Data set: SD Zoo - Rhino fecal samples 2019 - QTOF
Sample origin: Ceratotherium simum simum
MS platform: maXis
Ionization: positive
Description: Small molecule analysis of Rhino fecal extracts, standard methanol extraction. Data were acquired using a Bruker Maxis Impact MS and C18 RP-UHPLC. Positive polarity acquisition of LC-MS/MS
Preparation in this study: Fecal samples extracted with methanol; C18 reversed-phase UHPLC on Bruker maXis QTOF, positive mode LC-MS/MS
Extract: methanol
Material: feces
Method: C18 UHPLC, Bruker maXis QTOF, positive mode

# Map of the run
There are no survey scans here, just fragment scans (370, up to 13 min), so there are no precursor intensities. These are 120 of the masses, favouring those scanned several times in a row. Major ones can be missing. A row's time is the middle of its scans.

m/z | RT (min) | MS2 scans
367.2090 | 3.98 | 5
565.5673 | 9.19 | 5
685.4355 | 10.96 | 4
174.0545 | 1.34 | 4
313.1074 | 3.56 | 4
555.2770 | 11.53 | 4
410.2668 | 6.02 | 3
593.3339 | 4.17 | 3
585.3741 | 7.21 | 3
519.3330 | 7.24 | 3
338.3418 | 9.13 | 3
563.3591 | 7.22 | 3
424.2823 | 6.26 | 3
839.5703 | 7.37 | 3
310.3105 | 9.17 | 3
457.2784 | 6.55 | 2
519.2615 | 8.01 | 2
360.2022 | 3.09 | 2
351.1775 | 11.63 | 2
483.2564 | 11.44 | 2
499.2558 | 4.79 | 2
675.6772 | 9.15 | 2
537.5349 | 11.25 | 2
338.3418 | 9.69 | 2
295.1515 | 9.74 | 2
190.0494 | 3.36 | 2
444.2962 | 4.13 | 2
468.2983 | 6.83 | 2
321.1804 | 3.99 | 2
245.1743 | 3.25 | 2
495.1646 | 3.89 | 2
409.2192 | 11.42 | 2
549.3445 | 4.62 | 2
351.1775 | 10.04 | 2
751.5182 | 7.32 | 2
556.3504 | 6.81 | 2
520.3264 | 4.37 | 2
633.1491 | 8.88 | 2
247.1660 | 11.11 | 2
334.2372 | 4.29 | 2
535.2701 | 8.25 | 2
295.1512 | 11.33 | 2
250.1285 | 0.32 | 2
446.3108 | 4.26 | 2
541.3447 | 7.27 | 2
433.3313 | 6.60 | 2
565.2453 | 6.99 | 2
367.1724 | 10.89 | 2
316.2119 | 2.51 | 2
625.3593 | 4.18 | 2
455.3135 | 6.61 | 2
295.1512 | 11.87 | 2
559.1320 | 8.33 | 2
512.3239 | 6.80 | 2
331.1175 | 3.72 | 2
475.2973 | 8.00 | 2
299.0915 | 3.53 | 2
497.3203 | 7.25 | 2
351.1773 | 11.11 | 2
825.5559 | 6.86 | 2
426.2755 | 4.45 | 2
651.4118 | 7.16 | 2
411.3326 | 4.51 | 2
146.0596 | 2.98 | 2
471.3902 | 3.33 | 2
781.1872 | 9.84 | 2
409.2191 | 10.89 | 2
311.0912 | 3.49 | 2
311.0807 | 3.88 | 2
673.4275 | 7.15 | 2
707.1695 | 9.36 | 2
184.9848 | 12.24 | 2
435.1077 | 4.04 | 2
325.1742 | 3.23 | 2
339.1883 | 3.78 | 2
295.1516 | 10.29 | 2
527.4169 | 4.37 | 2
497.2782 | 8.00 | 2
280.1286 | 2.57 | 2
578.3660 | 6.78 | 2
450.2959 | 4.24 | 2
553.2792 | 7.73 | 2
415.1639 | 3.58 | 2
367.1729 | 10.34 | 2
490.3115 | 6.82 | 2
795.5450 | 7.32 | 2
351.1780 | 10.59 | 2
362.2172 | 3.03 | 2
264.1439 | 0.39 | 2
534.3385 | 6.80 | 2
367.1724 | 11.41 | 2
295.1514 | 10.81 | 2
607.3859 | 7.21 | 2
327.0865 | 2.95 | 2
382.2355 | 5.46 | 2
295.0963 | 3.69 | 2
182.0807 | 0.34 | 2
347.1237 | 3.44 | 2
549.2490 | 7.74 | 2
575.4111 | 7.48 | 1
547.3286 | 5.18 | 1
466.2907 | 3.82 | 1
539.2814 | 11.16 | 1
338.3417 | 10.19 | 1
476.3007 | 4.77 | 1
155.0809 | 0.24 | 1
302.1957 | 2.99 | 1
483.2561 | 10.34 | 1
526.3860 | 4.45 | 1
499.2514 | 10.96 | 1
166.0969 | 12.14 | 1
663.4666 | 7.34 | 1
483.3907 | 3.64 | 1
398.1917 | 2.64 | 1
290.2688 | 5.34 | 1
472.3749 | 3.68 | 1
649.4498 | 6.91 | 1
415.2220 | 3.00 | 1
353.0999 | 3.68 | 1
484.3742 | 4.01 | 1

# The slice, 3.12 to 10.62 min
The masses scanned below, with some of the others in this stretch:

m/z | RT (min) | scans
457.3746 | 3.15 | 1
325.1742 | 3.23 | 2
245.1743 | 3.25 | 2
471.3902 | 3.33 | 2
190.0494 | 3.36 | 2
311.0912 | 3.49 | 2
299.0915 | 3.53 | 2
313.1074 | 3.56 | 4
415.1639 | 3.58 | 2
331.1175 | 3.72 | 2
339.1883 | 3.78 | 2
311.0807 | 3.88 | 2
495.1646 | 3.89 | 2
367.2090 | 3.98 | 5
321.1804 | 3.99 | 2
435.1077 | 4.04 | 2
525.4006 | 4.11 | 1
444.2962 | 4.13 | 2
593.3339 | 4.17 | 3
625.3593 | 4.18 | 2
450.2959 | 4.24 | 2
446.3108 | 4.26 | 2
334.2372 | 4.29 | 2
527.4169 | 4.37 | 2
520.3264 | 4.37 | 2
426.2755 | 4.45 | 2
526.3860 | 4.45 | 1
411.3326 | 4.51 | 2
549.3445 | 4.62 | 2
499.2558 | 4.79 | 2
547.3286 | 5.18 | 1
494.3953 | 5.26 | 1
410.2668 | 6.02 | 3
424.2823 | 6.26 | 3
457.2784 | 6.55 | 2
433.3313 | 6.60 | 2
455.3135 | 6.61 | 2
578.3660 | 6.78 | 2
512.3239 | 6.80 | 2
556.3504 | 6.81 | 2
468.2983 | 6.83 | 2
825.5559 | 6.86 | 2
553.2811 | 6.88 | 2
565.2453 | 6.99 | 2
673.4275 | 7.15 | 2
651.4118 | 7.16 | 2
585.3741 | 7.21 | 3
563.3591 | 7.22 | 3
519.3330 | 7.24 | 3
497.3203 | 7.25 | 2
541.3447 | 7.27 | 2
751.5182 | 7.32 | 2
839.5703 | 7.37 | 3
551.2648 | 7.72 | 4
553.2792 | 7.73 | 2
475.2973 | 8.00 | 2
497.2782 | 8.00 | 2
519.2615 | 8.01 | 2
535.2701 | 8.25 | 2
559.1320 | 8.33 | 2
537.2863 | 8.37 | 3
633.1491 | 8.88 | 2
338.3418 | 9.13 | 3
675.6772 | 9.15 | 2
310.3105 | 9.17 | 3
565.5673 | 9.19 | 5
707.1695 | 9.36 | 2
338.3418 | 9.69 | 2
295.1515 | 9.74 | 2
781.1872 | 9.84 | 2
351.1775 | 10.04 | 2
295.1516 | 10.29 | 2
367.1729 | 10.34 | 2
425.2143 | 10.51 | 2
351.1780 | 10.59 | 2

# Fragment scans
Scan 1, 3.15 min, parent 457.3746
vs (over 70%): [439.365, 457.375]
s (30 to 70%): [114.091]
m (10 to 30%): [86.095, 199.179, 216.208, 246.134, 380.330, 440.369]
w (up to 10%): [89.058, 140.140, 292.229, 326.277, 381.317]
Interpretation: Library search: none. Ranked ion formulas (unconfirmed): C24H49N4O4+ 0.79. If right, neutral C24H48N4O4, [M+H]+. If C24H49N4O4+: fragment formulas: 439.365 C24H47N4O3+, 326.277 C18H36N3O2+, 199.179 C11H23N2O+, 114.091 C6H12NO+.

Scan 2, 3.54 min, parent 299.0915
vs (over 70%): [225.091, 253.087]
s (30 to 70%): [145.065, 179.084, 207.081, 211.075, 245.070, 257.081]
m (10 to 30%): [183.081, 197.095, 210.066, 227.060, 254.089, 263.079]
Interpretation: Composition C17H15O5+; not identified further. A better scan would help confirm this.

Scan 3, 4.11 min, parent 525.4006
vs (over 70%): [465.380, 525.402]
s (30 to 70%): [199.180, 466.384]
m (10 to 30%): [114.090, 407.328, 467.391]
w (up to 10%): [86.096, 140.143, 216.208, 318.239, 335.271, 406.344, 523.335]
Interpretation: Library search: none. No confident formula. Fragments with one fitting formula: 140.143 C9H18N+, 86.096 C5H12N+.

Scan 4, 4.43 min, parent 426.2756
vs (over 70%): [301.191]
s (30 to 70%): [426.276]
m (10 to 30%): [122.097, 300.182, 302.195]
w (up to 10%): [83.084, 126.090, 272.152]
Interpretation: Ion formula probably C25H36N3O3+.
Annotated peaks: 426.276 C25H36N3O3+ precursor; 301.191 C18H25N2O2+; 300.182 C18H24N2O2+•; 126.090 C7H12NO+; 122.097 C8H12N+; 83.084 C6H11+

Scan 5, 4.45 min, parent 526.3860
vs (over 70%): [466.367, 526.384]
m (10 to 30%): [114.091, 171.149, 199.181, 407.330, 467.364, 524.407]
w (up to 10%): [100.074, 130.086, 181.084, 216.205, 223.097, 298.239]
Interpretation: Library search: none. No confident formula. Fragments with one fitting formula: 171.149 C9H19N2O+, 130.086 C6H12NO2+, 114.091 C6H12NO+.

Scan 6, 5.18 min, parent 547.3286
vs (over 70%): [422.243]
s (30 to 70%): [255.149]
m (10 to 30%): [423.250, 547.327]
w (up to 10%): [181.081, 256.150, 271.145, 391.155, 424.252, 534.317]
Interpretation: Likely formula C32H42N4O4 ([M+H]+, ion C32H43N4O4+). Class: Tetrapyrroles and derivatives.
Annotated peaks: 547.327 C32H43N4O4+ precursor; 423.250 C27H35O4+; 422.243 C25H32N3O3+; 255.149 C16H19N2O+

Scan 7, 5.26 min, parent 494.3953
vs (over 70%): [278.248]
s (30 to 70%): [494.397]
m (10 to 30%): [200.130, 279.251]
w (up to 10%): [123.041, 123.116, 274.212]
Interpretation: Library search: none. Ranked ion formulas (unconfirmed): C28H52N3O4+ 0.21.

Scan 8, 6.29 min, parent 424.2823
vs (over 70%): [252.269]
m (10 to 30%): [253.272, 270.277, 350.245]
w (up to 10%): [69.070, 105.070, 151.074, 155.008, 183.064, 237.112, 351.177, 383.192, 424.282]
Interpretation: Likely formula C20H42NO6P ([M+H]+, ion C20H43NO6P+). Class: Glycerophospholipids.
Annotated peaks: 424.282 C20H43NO6P+ precursor; 350.245 C17H37NO4P+; 270.277 C17H36NO+; 252.269 C17H34N+; 151.074 C9H11O2+; 105.070 C8H9+; 69.070 C5H9+

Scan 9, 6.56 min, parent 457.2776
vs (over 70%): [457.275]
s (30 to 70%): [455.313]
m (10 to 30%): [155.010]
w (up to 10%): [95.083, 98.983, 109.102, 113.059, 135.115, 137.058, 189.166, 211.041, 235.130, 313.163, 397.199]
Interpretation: Composition C22H42NaO8+; not identified further. This ion alone may not settle the call.

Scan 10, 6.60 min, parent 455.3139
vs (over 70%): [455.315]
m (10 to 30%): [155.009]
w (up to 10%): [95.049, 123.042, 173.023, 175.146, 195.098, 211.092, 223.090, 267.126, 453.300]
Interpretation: Ion formula probably C29H43O4+. A better scan would help confirm this.

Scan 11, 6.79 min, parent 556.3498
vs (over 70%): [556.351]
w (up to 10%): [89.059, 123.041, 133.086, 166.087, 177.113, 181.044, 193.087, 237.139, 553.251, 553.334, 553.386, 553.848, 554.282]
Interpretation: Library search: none. No confident formula. Fragments with one fitting formula: 133.086 C6H13O3+, 89.059 C4H9O2+.

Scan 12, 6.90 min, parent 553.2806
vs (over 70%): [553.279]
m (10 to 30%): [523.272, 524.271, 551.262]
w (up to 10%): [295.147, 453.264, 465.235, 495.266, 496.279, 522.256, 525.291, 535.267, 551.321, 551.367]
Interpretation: Ion formula probably C30H42NaO8+. A better scan would help confirm this.

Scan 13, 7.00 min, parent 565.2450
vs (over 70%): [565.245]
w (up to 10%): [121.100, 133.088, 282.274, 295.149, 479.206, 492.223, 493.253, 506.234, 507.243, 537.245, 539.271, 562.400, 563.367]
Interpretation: Ion formula probably C33H33N4O5+. A better scan would help confirm this.

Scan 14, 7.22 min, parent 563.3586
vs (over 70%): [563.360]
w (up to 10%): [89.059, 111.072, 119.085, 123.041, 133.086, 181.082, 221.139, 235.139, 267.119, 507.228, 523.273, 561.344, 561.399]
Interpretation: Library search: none. No confident formula. Fragments with one fitting formula: 133.086 C6H13O3+, 119.085 C9H11+, 89.059 C4H9O2+.

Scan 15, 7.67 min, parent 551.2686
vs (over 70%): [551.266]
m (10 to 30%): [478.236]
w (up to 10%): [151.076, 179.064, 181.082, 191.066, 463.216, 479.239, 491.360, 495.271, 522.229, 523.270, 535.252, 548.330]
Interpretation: Ion formula probably C33H35N4O4+. A better scan would help confirm this.

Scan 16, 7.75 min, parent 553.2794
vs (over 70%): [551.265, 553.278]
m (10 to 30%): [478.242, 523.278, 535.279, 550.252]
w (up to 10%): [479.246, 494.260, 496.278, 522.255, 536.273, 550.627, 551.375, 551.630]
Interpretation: Ion formula probably C30H42NaO8+. A better scan would help confirm this.

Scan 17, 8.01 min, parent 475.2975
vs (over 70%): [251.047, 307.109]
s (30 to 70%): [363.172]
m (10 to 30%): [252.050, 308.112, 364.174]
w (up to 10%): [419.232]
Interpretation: Likely formula C28H43O4P ([M+H]+, ion C28H44O4P+). Class: Organic phosphoric acids and derivatives.
Annotated peaks: 419.232 C24H36O4P+; 363.172 C20H28O4P+; 307.109 C16H20O4P+

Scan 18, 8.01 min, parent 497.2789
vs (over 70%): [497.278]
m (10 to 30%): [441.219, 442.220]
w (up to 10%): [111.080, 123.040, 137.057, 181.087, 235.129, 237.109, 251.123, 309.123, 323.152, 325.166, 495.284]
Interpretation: Elutes with scan 17, and together they fit one molecule, C28H43O4P, as [M+H]+ there and [M+Na]+ here. From this scan alone: Ion formula probably C24H41N4O5S+. A better scan would help confirm this.
Annotated peaks: 497.278 C24H41N4O5S+ precursor; 323.152 C15H23N4O2S+; 237.109 C11H15N3O3+•; 235.129 C12H17N3O2+•; 137.057 C6H7N3O+•; 123.040 C2H7N2O4+; 111.080 C7H11O+

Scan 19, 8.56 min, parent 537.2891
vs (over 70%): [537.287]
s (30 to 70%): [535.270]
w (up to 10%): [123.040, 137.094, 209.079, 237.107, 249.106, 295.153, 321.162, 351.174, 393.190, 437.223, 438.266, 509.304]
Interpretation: Ion formula probably C33H37N4O3+. A better scan would help confirm this.

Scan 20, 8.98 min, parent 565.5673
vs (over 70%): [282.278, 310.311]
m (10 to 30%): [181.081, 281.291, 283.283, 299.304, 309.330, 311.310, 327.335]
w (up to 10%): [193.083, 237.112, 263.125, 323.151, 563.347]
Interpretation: Ion formula probably C36H73N2O2+. A better scan would help confirm this.
Candidates for C36H72N2O2 [M+H]+, with the chance of each: N-[2-(hexadecanoylamino)ethyl]octadecanamide, CCCCCCCCCCCCCCCCCC(=O)NCCNC(=O)CCCCCCCCCCCCCCC 0.15; N-[4-(hexadecanoylamino)butyl]hexadecanamide, CCCCCCCCCCCCCCCC(=O)NCCCCNC(=O)CCCCCCCCCCCCCCC 0.08; not listed 0.77
Annotated peaks: 327.335 C20H43N2O+; 310.311 C20H40NO+; 299.304 C18H39N2O+; 282.278 C18H36NO+

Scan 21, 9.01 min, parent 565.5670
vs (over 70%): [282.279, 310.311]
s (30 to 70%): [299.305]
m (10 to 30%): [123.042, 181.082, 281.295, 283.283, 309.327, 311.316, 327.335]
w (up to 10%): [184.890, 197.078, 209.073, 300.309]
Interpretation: Likely formula C36H72N2O2 ([M+H]+, ion C36H73N2O2+). A better scan would help confirm this.
Candidates for C36H72N2O2 [M+H]+, with the chance of each: N-[2-(hexadecanoylamino)ethyl]octadecanamide, CCCCCCCCCCCCCCCCCC(=O)NCCNC(=O)CCCCCCCCCCCCCCC 0.22; N-[4-(hexadecanoylamino)butyl]hexadecanamide, CCCCCCCCCCCCCCCC(=O)NCCCCNC(=O)CCCCCCCCCCCCCCC 0.09; not listed 0.69
Annotated peaks: 327.335 C20H43N2O+; 309.327 C20H41N2+; 299.305 C18H39N2O+; 282.279 C18H36NO+; 281.295 C18H37N2+

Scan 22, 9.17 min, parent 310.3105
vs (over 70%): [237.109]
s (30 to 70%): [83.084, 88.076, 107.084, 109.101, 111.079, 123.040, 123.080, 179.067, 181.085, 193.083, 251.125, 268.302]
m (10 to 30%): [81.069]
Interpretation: Ion formula probably C20H40NO+. Possibly formed in the source. Some main peaks are unassigned, so the spectrum may be mixed.

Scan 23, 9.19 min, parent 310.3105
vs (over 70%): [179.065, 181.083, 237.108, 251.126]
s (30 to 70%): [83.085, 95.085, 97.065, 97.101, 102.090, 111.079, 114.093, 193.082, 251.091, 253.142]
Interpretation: Ion formula probably C20H40NO+. A better scan would help confirm this. Some main peaks are unassigned, so the spectrum may be mixed.

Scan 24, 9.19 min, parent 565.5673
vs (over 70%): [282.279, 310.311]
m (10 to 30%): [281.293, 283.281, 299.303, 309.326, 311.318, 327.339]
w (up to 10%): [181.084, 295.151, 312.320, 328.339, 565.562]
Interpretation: [M+H]+ of C36H72N2O2; probably N-[2-(hexadecanoylamino)ethyl]octadecanamide, CCCCCCCCCCCCCCCCCC(=O)NCCNC(=O)CCCCCCCCCCCCCCC or a near isomer.
Annotated peaks: 565.562 C36H73N2O2+ precursor; 310.311 C20H40NO+; 309.326 C20H41N2+; 299.303 C18H39N2O+; 282.279 C18H36NO+; 281.293 C18H37N2+

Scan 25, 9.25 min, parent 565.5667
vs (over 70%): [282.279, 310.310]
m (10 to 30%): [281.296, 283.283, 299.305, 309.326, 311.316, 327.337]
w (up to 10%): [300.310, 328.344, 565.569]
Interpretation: [M+H]+ of C36H72N2O2; probably N-[2-(hexadecanoylamino)ethyl]octadecanamide, CCCCCCCCCCCCCCCCCC(=O)NCCNC(=O)CCCCCCCCCCCCCCC or a near isomer.
Annotated peaks: 565.569 C36H73N2O2+ precursor; 327.337 C20H43N2O+; 310.310 C20H40NO+; 309.326 C20H41N2+; 299.305 C18H39N2O+; 282.279 C18H36NO+

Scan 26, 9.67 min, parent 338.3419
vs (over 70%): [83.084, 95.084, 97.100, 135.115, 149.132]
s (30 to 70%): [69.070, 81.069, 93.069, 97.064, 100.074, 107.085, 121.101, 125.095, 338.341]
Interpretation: Likely formula C22H43NO ([M+H]+, ion C22H44NO+). Class: Fatty Acyls.
Annotated peaks: 338.341 C22H44NO+ precursor; 149.132 C11H17+; 135.115 C10H15+; 125.095 C8H13O+; 121.101 C9H13+; 107.085 C8H11+; 100.074 C5H10NO+; 97.100 C7H13+; 97.064 C6H9O+; 95.084 C7H11+; 93.069 C7H9+; 83.084 C6H11+; 81.069 C6H9+; 69.070 C5H9+

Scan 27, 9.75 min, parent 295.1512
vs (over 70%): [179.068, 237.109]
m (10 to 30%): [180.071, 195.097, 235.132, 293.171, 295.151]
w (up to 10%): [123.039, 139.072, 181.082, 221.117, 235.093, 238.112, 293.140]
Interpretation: Ion formula probably C14H24NaO5+.
Candidates for C14H24O5 [M+Na]+, with the chance of each: 1,2-bis[(4S)-2,2-dimethyl-1,3-dioxolan-4-yl]but-3-en-2-ol, C=CC(O)(CC1COC(C)(C)O1)C1COC(C)(C)O1 0.16; not listed 0.84
Annotated peaks: 295.151 C14H24NaO5+ precursor; 237.109 C11H18NaO4+; 235.132 C14H19O3+; 235.093 C11H16NaO4+; 221.117 C13H17O3+; 181.082 C8H14NaO3+; 179.068 C8H12NaO3+; 139.072 C6H12NaO2+

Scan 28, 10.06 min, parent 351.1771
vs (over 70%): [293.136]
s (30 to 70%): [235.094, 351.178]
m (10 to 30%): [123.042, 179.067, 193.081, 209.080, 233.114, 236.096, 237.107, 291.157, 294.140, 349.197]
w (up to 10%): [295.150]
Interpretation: Likely formula C17H28O6 ([M+Na]+, ion C17H28NaO6+).

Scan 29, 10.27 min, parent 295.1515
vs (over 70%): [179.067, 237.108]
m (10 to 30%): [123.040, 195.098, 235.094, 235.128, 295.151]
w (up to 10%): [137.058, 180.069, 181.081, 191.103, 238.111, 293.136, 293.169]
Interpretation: Ion formula probably C14H24NaO5+.
Candidates for C14H24O5 [M+Na]+, with the chance of each: 1,2-bis[(4S)-2,2-dimethyl-1,3-dioxolan-4-yl]but-3-en-2-ol, C=CC(O)(CC1COC(C)(C)O1)C1COC(C)(C)O1 0.16; not listed 0.84
Annotated peaks: 295.151 C14H24NaO5+ precursor; 237.108 C11H18NaO4+; 235.128 C12H20NaO3+; 235.094 C11H16NaO4+; 195.098 C9H16NaO3+; 191.103 C10H16NaO2+; 179.067 C8H12NaO3+; 137.058 C6H10NaO2+; 123.040 C5H8NaO2+

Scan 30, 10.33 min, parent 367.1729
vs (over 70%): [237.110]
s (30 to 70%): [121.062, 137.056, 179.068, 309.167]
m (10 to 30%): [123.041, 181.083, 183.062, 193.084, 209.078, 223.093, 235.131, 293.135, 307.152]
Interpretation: Likely formula C17H28O7 ([M+Na]+, ion C17H28NaO7+). A better scan would help confirm this.
Annotated peaks: 307.152 C17H23O5+; 235.131 C14H19O3+; 223.093 C10H16NaO4+; 209.078 C9H14NaO4+; 193.084 C11H13O3+; 183.062 C7H12NaO4+; 181.083 C8H14NaO3+; 179.068 C8H12NaO3+; 137.056 C6H10NaO2+; 123.041 C5H8NaO2+; 121.062 C6H10NaO+

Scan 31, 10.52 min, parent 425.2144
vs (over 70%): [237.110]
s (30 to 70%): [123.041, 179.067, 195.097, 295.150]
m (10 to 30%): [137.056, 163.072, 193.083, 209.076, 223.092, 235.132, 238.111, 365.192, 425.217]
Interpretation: Likely formula C20H34O8 ([M+Na]+, ion C20H34NaO8+).
Annotated peaks: 425.217 C20H34NaO8+ precursor; 365.192 C18H30NaO6+; 295.150 C14H24NaO5+; 235.132 C14H19O3+; 223.092 C10H16NaO4+; 195.097 C9H16NaO3+; 193.083 C9H14NaO3+; 179.067 C8H12NaO3+; 163.072 C8H12NaO2+; 137.056 C6H10NaO2+; 123.041 C5H8NaO2+

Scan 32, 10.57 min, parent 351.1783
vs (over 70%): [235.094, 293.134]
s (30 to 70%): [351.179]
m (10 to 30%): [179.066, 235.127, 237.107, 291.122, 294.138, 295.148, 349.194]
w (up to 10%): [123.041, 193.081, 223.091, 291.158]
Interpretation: Likely formula C17H28O6 ([M+Na]+, ion C17H28NaO6+).
Annotated peaks: 351.179 C17H28NaO6+ precursor; 295.148 C14H24NaO5+; 293.134 C14H22NaO5+; 291.158 C17H23O4+; 237.107 C11H18NaO4+; 235.094 C11H16NaO4+; 223.091 C10H16NaO4+; 123.041 C5H8NaO2+

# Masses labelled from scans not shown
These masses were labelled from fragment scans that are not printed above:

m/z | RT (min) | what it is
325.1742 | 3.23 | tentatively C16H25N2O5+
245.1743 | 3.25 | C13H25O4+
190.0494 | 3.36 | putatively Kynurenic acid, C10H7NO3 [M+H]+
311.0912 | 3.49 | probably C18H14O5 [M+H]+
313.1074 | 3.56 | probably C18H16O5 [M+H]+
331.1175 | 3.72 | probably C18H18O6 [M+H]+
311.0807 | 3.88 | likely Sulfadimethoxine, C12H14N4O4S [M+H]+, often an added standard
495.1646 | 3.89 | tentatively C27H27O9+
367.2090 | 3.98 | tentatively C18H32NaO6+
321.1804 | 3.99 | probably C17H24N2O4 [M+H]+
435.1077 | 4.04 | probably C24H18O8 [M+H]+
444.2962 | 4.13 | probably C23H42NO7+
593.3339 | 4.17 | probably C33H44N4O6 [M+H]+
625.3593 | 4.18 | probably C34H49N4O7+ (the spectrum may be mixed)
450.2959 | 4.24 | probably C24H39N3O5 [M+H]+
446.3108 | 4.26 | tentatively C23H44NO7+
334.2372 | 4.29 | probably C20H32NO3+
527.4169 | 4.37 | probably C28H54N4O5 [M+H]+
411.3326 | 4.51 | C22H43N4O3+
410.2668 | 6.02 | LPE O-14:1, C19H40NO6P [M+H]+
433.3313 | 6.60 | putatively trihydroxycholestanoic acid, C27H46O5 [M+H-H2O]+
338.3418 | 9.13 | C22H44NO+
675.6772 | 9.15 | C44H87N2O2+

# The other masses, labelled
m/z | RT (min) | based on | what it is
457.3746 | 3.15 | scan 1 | unlabelled
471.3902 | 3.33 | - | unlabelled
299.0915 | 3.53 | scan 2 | probably C17H15O5+
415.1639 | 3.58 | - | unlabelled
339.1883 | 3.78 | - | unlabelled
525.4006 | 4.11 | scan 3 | unlabelled
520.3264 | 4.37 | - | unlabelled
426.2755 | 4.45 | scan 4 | tentatively C25H36N3O3+
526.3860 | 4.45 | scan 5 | unlabelled
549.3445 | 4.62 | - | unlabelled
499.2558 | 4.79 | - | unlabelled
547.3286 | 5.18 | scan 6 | probably C32H42N4O4 [M+H]+
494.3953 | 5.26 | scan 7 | unlabelled
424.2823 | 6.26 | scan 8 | probably C20H42NO6P [M+H]+
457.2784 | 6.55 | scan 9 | probably C22H42NaO8+
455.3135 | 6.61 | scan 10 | tentatively C29H43O4+
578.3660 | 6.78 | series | probably an ethoxylated polymer, one of a series with steps of C2H4O
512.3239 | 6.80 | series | probably an ethoxylated polymer, one of a series with steps of C2H4O
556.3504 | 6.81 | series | probably an ethoxylated polymer, one of a series with steps of C2H4O
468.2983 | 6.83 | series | probably an ethoxylated polymer, one of a series with steps of C2H4O
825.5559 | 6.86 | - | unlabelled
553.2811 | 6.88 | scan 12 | tentatively C30H42NaO8+
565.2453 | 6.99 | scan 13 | tentatively C33H33N4O5+
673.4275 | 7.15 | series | probably an ethoxylated polymer, one of a series with steps of C2H4O
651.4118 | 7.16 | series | probably an ethoxylated polymer, one of a series with steps of C2H4O
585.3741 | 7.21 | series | probably an ethoxylated polymer, one of a series with steps of C2H4O
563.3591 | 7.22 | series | probably an ethoxylated polymer, one of a series with steps of C2H4O
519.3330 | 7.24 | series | probably an ethoxylated polymer, one of a series with steps of C2H4O
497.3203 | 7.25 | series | probably an ethoxylated polymer, one of a series with steps of C2H4O
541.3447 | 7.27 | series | probably an ethoxylated polymer, one of a series with steps of C2H4O
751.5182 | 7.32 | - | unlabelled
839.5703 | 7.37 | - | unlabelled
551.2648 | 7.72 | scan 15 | tentatively C33H35N4O4+
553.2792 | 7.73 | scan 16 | tentatively C30H42NaO8+
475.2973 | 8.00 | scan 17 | probably C28H43O4P [M+H]+
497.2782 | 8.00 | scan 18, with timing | tentatively C24H41N4O5S+, though it may just be [M+Na]+ of the molecule that gives 475.2973 (C28H43O4P)
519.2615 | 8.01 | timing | probably [M+2Na-H]+ of the molecule that gives 475.2973 (C28H43O4P)
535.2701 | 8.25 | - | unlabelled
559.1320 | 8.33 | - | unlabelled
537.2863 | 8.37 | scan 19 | tentatively C33H37N4O3+
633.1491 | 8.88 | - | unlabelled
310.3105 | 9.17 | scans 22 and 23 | tentatively C20H40NO+ (the spectrum may be mixed)
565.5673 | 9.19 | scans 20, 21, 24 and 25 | likely N-[2-(hexadecanoylamino)ethyl]octadecanamide or an isomer, C36H72N2O2 [M+H]+, usually a lab contaminant
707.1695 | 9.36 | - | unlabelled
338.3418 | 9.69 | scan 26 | probably C22H43NO [M+H]+
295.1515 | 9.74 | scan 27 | tentatively C14H24NaO5+
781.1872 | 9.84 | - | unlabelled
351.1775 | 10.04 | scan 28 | probably C17H28O6 [M+Na]+
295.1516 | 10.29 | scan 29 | tentatively C14H24NaO5+
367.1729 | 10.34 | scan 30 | probably C17H28O7 [M+Na]+
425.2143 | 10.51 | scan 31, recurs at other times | probably C20H34O8 [M+Na]+ (perhaps background, or a peak's tail)
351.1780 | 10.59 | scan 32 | probably C17H28O6 [M+Na]+

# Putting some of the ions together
- At 8.00 min, 2 masses probably come from one molecule, C28H43O4P: 475.2973 [M+H]+ and 519.2615 [M+2Na-H]+.